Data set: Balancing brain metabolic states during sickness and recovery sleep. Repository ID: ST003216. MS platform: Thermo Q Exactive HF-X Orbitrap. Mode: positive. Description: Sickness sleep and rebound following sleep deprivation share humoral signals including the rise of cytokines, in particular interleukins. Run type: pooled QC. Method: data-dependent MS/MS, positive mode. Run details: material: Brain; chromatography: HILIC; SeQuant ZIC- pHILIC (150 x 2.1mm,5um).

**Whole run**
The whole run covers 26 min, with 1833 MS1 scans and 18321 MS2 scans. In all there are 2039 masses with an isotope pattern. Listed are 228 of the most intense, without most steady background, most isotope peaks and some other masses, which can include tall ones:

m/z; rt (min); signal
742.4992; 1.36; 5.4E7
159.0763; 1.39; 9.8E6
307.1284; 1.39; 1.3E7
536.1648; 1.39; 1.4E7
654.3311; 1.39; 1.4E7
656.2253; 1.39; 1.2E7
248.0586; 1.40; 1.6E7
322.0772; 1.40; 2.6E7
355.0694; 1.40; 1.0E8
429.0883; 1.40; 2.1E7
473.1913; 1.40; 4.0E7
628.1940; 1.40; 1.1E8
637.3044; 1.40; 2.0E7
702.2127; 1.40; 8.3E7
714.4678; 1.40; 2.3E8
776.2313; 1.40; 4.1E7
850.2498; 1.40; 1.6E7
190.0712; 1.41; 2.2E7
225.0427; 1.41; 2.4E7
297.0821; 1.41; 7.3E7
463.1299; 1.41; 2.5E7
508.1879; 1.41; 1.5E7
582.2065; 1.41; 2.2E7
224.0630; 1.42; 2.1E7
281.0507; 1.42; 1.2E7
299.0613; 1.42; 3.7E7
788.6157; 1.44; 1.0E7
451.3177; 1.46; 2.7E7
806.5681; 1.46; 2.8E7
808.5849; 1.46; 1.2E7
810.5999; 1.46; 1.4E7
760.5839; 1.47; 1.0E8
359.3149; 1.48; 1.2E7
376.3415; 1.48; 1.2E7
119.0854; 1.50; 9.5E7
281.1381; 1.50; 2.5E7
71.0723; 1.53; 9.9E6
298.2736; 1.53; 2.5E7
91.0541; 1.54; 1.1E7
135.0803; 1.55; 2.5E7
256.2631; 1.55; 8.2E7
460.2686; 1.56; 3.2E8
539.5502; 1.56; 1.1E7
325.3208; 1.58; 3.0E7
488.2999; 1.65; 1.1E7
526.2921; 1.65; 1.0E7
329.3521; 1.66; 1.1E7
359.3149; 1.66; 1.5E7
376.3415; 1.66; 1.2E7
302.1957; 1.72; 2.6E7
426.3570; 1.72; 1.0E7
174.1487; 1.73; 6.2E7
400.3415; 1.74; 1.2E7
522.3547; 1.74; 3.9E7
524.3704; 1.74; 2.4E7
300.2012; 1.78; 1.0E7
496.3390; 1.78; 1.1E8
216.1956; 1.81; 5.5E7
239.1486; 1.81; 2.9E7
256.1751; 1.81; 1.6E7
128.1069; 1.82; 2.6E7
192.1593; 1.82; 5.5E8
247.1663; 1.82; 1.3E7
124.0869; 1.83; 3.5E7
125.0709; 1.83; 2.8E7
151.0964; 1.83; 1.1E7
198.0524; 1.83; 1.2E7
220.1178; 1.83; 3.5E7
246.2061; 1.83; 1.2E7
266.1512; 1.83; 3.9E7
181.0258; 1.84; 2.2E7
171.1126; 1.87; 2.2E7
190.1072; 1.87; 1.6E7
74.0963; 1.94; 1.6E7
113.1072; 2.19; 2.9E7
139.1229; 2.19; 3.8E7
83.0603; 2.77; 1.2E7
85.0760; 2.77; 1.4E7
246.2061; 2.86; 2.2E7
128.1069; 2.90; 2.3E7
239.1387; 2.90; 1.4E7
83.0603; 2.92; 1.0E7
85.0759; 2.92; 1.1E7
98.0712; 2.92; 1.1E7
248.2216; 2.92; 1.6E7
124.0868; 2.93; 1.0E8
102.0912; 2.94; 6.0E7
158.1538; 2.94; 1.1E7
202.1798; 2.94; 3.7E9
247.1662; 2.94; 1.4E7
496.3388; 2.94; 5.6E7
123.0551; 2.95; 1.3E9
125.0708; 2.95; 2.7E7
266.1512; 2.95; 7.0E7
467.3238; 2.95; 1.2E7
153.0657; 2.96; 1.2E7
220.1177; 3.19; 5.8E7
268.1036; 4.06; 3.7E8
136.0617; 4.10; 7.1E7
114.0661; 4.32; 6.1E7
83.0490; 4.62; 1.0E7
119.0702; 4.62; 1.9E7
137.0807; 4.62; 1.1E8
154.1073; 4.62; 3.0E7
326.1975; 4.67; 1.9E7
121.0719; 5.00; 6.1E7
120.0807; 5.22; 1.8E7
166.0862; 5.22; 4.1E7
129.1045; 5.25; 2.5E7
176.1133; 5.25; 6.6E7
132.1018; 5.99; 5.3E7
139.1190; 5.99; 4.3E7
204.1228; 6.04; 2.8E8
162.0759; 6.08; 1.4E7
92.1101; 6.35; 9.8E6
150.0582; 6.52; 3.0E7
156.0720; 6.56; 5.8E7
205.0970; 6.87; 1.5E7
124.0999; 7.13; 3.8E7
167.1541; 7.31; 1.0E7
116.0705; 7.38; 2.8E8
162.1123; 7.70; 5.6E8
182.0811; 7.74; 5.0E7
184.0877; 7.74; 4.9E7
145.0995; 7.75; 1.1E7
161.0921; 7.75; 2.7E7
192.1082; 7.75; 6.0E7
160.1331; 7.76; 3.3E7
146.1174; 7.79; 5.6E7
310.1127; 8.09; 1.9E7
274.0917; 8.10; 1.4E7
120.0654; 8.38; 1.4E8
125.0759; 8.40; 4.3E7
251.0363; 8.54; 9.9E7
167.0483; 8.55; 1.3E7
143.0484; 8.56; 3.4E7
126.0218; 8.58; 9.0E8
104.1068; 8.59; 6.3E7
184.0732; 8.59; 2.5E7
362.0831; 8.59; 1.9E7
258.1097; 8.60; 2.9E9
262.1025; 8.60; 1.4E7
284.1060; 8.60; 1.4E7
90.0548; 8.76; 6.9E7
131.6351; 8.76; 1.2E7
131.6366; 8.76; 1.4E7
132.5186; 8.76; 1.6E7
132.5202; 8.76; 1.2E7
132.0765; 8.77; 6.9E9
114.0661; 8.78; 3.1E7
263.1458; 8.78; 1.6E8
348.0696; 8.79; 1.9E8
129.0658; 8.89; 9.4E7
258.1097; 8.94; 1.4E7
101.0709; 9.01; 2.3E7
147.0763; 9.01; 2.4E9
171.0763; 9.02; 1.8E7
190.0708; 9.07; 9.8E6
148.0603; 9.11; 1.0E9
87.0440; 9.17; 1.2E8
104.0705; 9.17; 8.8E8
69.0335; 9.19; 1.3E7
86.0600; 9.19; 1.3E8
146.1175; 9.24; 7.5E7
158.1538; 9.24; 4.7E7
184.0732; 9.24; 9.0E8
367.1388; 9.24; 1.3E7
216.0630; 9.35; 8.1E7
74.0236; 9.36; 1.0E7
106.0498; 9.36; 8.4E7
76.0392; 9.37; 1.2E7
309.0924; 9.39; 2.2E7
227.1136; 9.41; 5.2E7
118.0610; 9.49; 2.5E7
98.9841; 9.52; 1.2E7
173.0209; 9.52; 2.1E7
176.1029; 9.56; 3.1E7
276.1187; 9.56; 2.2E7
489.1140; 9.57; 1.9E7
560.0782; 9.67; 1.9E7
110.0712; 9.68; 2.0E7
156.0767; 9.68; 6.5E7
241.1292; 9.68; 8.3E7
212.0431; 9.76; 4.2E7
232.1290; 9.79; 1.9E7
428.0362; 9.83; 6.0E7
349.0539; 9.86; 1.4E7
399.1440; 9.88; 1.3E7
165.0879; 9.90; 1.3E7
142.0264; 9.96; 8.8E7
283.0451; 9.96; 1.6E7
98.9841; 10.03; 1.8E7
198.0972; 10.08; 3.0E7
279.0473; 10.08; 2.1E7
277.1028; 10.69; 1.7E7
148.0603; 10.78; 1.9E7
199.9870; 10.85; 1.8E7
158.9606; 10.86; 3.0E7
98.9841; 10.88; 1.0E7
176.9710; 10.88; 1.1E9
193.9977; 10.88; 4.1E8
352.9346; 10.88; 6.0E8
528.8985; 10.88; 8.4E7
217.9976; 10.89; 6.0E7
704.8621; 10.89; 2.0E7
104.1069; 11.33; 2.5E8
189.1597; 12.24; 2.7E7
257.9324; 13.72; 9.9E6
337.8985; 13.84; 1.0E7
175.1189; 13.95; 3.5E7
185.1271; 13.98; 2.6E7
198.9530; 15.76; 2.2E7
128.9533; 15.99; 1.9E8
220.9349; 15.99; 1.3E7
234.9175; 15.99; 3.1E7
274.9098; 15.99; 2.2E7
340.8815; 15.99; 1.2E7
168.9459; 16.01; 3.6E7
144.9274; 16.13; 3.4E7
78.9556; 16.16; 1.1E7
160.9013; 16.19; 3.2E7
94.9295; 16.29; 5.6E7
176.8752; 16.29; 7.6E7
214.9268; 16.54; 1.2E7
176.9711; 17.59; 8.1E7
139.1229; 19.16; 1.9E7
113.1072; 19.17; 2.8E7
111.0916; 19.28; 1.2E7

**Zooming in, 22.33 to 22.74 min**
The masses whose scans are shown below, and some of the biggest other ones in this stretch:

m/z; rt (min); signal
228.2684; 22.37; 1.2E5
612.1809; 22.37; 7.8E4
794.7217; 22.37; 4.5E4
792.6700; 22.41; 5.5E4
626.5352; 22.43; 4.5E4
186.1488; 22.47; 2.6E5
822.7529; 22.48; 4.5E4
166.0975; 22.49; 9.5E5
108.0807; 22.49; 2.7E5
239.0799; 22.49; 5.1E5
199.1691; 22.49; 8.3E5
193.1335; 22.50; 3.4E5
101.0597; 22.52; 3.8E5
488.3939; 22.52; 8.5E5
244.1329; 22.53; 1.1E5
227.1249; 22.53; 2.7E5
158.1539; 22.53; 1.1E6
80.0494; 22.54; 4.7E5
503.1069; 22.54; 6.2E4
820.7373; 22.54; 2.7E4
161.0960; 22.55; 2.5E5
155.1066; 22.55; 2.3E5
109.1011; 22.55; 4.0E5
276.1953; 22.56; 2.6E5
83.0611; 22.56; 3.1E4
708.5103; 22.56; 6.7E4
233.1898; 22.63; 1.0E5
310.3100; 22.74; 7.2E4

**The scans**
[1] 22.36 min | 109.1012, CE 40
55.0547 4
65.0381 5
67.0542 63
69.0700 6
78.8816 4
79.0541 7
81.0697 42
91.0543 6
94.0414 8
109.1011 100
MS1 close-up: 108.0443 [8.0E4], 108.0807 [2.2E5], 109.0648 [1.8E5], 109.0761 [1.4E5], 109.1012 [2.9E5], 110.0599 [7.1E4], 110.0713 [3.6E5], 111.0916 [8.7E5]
The ion is C8H13+.
Peak assignments: 109.1011: precursor; 81.0697: C6H9+ (C2H4 lost); 79.0541: C6H7+ (C2H6 lost); 69.0700: C5H9+ (C3H4 lost); 67.0542: C5H7+ (C3H6 lost); 65.0381: C5H5+ (C3H8 lost); 55.0547: C4H7+ (C4H6 lost)

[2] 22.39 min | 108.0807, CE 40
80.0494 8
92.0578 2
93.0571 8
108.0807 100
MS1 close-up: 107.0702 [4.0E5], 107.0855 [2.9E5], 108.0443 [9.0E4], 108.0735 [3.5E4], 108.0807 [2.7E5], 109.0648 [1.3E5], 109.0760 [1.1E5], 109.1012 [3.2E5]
C7H10N+; most likely C7H9N as [M+H]+. No structure assigned.
Possible structures for C7H9N [M+H]+ (probability): 3-ethylpyridine, CCc1cccnc1 0.41; 2-ethylpyridine, CCc1ccccn1 0.13; 2,4-Lutidine, Cc1ccnc(C)c1 0.09; N-Methylaniline, CNc1ccccc1 0.08; none of these 0.29
Peak assignments: 108.0807: precursor; 93.0571: C6H7N+•; 80.0494: C5H6N+ (C2H4 lost)

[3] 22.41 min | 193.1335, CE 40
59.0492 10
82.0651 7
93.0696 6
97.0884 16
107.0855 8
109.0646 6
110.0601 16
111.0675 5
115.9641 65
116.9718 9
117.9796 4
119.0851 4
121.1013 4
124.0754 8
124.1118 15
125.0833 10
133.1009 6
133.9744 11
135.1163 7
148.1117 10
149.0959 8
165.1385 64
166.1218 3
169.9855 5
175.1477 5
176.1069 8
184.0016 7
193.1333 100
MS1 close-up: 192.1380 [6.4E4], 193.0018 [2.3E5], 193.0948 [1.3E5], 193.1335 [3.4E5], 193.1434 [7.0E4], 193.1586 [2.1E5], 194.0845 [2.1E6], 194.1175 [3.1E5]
The ion is C11H17N2O+. The spectrum may be mixed.
Peak assignments: 193.1333: precursor; 176.1069: C11H14NO+ (NH3 lost); 166.1218: C10H16NO+ (HCN lost); 165.1385: C10H17N2+ (CO lost); 149.0959: C10H13O+ (CH4N2 lost); 148.1117: C10H14N+ (CH3NO lost); 135.1163: C10H15+ (CH2N2O lost); 133.1009: C10H13+ (CH4N2O lost); 124.1118: C8H14N+ (C3H3NO lost); 124.0754: C7H10NO+ (C4H7N lost); 121.1013: C9H13+ (C2H4N2O lost); 119.0851: C9H11+ (C2H6N2O lost); 110.0601: C6H8NO+ (C5H9N lost); 109.0646: C7H9O+ (C4H8N2 lost); 107.0855: C8H11+ (C3H6N2O lost); 93.0696: C7H9+; 82.0651: C5H8N+; 59.0492: C3H7O+

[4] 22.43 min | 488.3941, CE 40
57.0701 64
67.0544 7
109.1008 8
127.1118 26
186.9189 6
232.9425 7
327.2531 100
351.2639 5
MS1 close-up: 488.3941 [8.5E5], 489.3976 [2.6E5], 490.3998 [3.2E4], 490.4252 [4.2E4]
The ion is C27H54NO6+. Class: Glycerolipids.
Peak assignments: 327.2531: C19H35O4+; 127.1118: C8H15O+; 109.1008: C8H13+; 67.0544: C5H7+; 57.0701: C4H9+

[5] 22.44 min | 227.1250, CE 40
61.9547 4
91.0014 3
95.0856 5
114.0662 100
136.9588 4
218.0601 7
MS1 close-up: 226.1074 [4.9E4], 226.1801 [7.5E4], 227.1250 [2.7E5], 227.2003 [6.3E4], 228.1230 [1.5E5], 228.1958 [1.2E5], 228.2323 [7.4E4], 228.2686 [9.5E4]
The ion at 114.0662 would be the monomer if this is a proton-bound dimer. Ranked ion formulas (unconfirmed): C8H15N6O2+ 0.49. Low-mass fragments fit 114.0662 C4H8N3O+.

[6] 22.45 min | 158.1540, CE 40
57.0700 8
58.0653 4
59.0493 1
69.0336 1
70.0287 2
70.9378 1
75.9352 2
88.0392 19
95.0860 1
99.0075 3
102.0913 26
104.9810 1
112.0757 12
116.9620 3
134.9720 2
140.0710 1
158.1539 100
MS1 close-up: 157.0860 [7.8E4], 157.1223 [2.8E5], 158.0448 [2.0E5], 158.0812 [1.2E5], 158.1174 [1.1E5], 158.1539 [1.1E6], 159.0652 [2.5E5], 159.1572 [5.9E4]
Ion formula probably C9H20NO+.
Peak assignments: 158.1539: precursor; 102.0913: C5H12NO+ (C4H8 lost); 69.0336: C4H5O+; 59.0493: C3H7O+ (C6H13N lost); 58.0653: C3H8N+; 57.0700: C4H9+

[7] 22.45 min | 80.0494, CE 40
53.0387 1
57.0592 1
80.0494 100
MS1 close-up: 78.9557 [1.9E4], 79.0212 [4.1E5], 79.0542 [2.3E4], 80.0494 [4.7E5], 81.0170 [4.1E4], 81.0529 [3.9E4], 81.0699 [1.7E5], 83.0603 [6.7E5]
The ion is C5H6N+. A better scan would help confirm this.
Peak assignments: 80.0494: precursor; 53.0387: C4H5+ (HCN lost)

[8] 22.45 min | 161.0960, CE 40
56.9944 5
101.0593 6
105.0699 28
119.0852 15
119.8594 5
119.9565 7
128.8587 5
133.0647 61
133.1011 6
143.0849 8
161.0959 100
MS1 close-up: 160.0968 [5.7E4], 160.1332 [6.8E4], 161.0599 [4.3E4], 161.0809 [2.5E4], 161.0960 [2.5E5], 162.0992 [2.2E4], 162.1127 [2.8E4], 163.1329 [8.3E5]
The ion is C11H13O+.
Peak assignments: 161.0959: precursor; 143.0849: C11H11+ (H2O lost); 133.1011: C10H13+ (CO lost); 133.0647: C9H9O+ (C2H4 lost); 119.0852: C9H11+ (C2H2O lost); 105.0699: C8H9+ (C3H4O lost)

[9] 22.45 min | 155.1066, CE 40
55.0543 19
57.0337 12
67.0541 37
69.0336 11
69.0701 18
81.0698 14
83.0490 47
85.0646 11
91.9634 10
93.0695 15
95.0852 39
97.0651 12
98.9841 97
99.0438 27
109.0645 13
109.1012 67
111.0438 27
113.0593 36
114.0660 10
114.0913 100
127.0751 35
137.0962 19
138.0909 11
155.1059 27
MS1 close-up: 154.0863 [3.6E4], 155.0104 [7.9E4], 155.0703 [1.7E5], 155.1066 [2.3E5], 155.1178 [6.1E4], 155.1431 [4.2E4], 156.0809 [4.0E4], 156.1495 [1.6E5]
C9H15O2+; most likely C9H14O2 as [M+H]+. No structure assigned. The spectrum may be mixed.
Peak assignments: 155.1059: precursor; 137.0962: C9H13O+ (H2O lost); 127.0751: C7H11O2+ (C2H4 lost); 113.0593: C6H9O2+ (C3H6 lost); 111.0438: C6H7O2+ (C3H8 lost); 109.1012: C8H13+ (CH2O2 lost); 109.0645: C7H9O+ (C2H6O lost); 99.0438: C5H7O2+ (C4H8 lost); 97.0651: C6H9O+ (C3H6O lost); 95.0852: C7H11+ (C2H4O2 lost); 93.0695: C7H9+ (C2H6O2 lost); 85.0646: C5H9O+ (C4H6O lost); 83.0490: C5H7O+ (C4H8O lost); 81.0698: C6H9+ (C3H6O2 lost); 69.0701: C5H9+ (C4H6O2 lost); 69.0336: C4H5O+ (C5H10O lost); 67.0541: C5H7+ (C4H8O2 lost); 57.0337: C3H5O+ (C6H10O lost); 55.0543: C4H7+

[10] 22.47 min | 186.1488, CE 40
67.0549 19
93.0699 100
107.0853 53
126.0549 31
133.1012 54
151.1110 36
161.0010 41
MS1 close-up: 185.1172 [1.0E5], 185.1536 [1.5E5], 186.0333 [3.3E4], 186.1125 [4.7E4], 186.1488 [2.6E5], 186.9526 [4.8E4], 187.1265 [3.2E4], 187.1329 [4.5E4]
C10H20NO2+; most likely C10H16O2 as [M+NH4]+. No structure assigned.
Peak assignments: 151.1110: C10H15O+ (H2O + NH3 lost); 133.1012: C10H13+ (2 H2O + NH3 lost); 107.0853: C8H11+; 93.0699: C7H9+; 67.0549: C5H7+

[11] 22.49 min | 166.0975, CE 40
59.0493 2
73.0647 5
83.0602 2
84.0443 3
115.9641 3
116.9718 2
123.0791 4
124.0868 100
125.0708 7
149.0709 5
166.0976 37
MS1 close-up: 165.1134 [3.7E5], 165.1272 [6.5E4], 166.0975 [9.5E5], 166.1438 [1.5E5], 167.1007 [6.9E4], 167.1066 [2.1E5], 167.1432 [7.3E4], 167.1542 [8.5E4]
The ion is C8H12N3O+.
Peak assignments: 166.0976: precursor; 149.0709: C8H9N2O+ (NH3 lost); 125.0708: C6H9N2O+ (C2H3N lost); 124.0868: C6H10N3+ (C2H2O lost); 73.0647: C4H9O+ (C4H3N3 lost)

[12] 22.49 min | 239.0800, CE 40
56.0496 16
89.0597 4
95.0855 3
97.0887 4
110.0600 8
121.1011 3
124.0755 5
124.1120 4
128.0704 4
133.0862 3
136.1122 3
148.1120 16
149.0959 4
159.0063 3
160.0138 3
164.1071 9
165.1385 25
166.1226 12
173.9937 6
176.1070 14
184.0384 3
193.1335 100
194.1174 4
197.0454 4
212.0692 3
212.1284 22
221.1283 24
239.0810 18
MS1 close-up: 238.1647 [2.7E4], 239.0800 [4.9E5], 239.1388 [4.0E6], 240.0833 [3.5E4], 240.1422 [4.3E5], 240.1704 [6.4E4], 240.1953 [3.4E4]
Low-mass fragments fit 124.0755 C7H10NO+, 110.0600 C6H8NO+, 56.0496 C3H6N+. The spectrum may be mixed.

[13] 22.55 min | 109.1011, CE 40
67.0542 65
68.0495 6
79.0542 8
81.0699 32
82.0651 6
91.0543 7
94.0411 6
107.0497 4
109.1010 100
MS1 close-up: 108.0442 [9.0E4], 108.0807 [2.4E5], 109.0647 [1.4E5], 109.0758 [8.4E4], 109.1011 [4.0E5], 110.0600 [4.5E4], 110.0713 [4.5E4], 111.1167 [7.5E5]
The ion is C8H13+.
Peak assignments: 109.1010: precursor; 81.0699: C6H9+ (C2H4 lost); 79.0542: C6H7+ (C2H6 lost); 67.0542: C5H7+ (C3H6 lost)

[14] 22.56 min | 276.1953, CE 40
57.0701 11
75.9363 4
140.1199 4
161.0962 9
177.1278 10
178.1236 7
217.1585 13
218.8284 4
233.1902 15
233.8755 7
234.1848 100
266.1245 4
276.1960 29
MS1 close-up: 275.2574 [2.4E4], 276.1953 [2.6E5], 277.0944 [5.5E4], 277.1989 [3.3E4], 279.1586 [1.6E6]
The ion is C17H26NO2+.
Possible structures for C17H25NO2 [M+H]+ (probability): CC(C)(C)c1cc(C2CC(=O)N2)cc(C(C)(C)C)c1O (in silico) 0.10; 3-(3,5-ditert-butyl-2-hydroxyphenyl)prop-2-enamide, CC(C)(C)c1cc(C=CC(N)=O)c(O)c(C(C)(C)C)c1 0.03; none of these 0.87
Peak assignments: 276.1960: precursor; 234.1848: C15H24NO+ (C2H2O lost); 233.1902: C16H25O+ (HNCO lost); 217.1585: C15H21O+ (C2H5NO lost); 177.1278: C12H17O+ (C5H9NO lost); 161.0962: C11H13O+; 57.0701: C4H9+

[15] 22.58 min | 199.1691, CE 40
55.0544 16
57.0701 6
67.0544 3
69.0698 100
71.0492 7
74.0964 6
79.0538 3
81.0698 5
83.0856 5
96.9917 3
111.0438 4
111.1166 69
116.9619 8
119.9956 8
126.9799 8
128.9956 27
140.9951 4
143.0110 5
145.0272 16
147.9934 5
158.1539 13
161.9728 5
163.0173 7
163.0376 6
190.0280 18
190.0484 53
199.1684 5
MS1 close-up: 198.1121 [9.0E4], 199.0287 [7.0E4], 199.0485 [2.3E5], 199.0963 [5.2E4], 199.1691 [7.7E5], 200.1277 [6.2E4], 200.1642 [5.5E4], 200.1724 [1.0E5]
The ion is C12H23O2+.
Peak assignments: 199.1684: precursor; 111.1166: C8H15+ (C4H8O2 lost); 83.0856: C6H11+; 81.0698: C6H9+; 71.0492: C4H7O+; 69.0698: C5H9+; 57.0701: C4H9+; 55.0544: C4H7+

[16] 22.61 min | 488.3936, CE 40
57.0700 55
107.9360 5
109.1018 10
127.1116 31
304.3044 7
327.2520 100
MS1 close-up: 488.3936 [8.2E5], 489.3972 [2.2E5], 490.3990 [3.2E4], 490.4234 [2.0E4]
Ion formula probably C27H54NO6+.
Peak assignments: 327.2520: C19H35O4+; 127.1116: C8H15O+; 109.1018: C8H13+; 57.0700: C4H9+

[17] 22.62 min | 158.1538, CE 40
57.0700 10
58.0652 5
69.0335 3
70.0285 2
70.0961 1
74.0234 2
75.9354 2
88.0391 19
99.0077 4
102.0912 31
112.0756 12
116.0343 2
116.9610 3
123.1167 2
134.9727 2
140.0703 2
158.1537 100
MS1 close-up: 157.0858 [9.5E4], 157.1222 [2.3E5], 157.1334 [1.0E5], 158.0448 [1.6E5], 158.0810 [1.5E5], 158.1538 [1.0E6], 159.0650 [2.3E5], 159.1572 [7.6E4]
The ion is C9H20NO+.
Peak assignments: 158.1537: precursor; 123.1167: C9H15+ (H2O + NH3 lost); 102.0912: C5H12NO+ (C4H8 lost); 69.0335: C4H5O+; 58.0652: C3H8N+; 57.0700: C4H9+

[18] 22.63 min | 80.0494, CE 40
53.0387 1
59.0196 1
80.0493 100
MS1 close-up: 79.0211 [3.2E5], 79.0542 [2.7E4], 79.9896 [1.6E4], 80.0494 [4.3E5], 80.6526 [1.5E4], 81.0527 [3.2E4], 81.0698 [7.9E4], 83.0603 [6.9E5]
The ion is C5H6N+. Another ion of the same compound would help confirm this.
Peak assignments: 80.0493: precursor; 53.0387: C4H5+ (HCN lost)

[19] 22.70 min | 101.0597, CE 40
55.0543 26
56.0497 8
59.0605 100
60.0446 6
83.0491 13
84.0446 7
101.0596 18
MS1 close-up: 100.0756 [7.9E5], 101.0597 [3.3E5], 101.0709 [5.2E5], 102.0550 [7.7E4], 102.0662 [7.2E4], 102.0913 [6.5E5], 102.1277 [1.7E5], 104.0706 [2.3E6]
The ion is C5H9O2+. A better scan would help confirm this. The spectrum may be mixed.

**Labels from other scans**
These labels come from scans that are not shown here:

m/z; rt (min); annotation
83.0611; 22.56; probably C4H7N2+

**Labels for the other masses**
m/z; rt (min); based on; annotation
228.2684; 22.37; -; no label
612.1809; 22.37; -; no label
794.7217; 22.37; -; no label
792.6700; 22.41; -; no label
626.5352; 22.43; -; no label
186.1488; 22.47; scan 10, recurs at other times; probably C10H16O2 [M+NH4]+ (perhaps background, or a peak's tail)
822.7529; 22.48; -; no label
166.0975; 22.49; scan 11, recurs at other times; C8H12N3O+ (perhaps background, or a peak's tail)
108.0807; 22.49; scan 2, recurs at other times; probably C7H9N [M+H]+ (perhaps background, or a peak's tail)
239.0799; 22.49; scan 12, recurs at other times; no label (perhaps background, or a peak's tail)
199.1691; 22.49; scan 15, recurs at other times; C12H23O2+ (perhaps background, or a peak's tail)
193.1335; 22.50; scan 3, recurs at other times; C11H17N2O+ (the spectrum may be mixed) (perhaps background, or a peak's tail)
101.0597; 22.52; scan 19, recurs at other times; probably C5H9O2+ (the spectrum may be mixed) (perhaps background, or a peak's tail)
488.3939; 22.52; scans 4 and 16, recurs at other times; C27H54NO6+ (perhaps background, or a peak's tail)
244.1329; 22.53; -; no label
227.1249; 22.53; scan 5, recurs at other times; no label (perhaps background, or a peak's tail)
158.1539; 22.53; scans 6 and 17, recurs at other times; tentatively C9H20NO+ (perhaps background, or a peak's tail)
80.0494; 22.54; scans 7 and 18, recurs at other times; probably C5H6N+ (perhaps background, or a peak's tail)
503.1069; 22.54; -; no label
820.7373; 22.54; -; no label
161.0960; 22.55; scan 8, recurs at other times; C11H13O+ (perhaps background, or a peak's tail)
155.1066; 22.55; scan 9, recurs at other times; probably C9H14O2 [M+H]+ (the spectrum may be mixed) (perhaps background, or a peak's tail)
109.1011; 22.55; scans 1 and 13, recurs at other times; C8H13+ (perhaps background, or a peak's tail)
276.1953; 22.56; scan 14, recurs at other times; C17H26NO2+ (perhaps background, or a peak's tail)
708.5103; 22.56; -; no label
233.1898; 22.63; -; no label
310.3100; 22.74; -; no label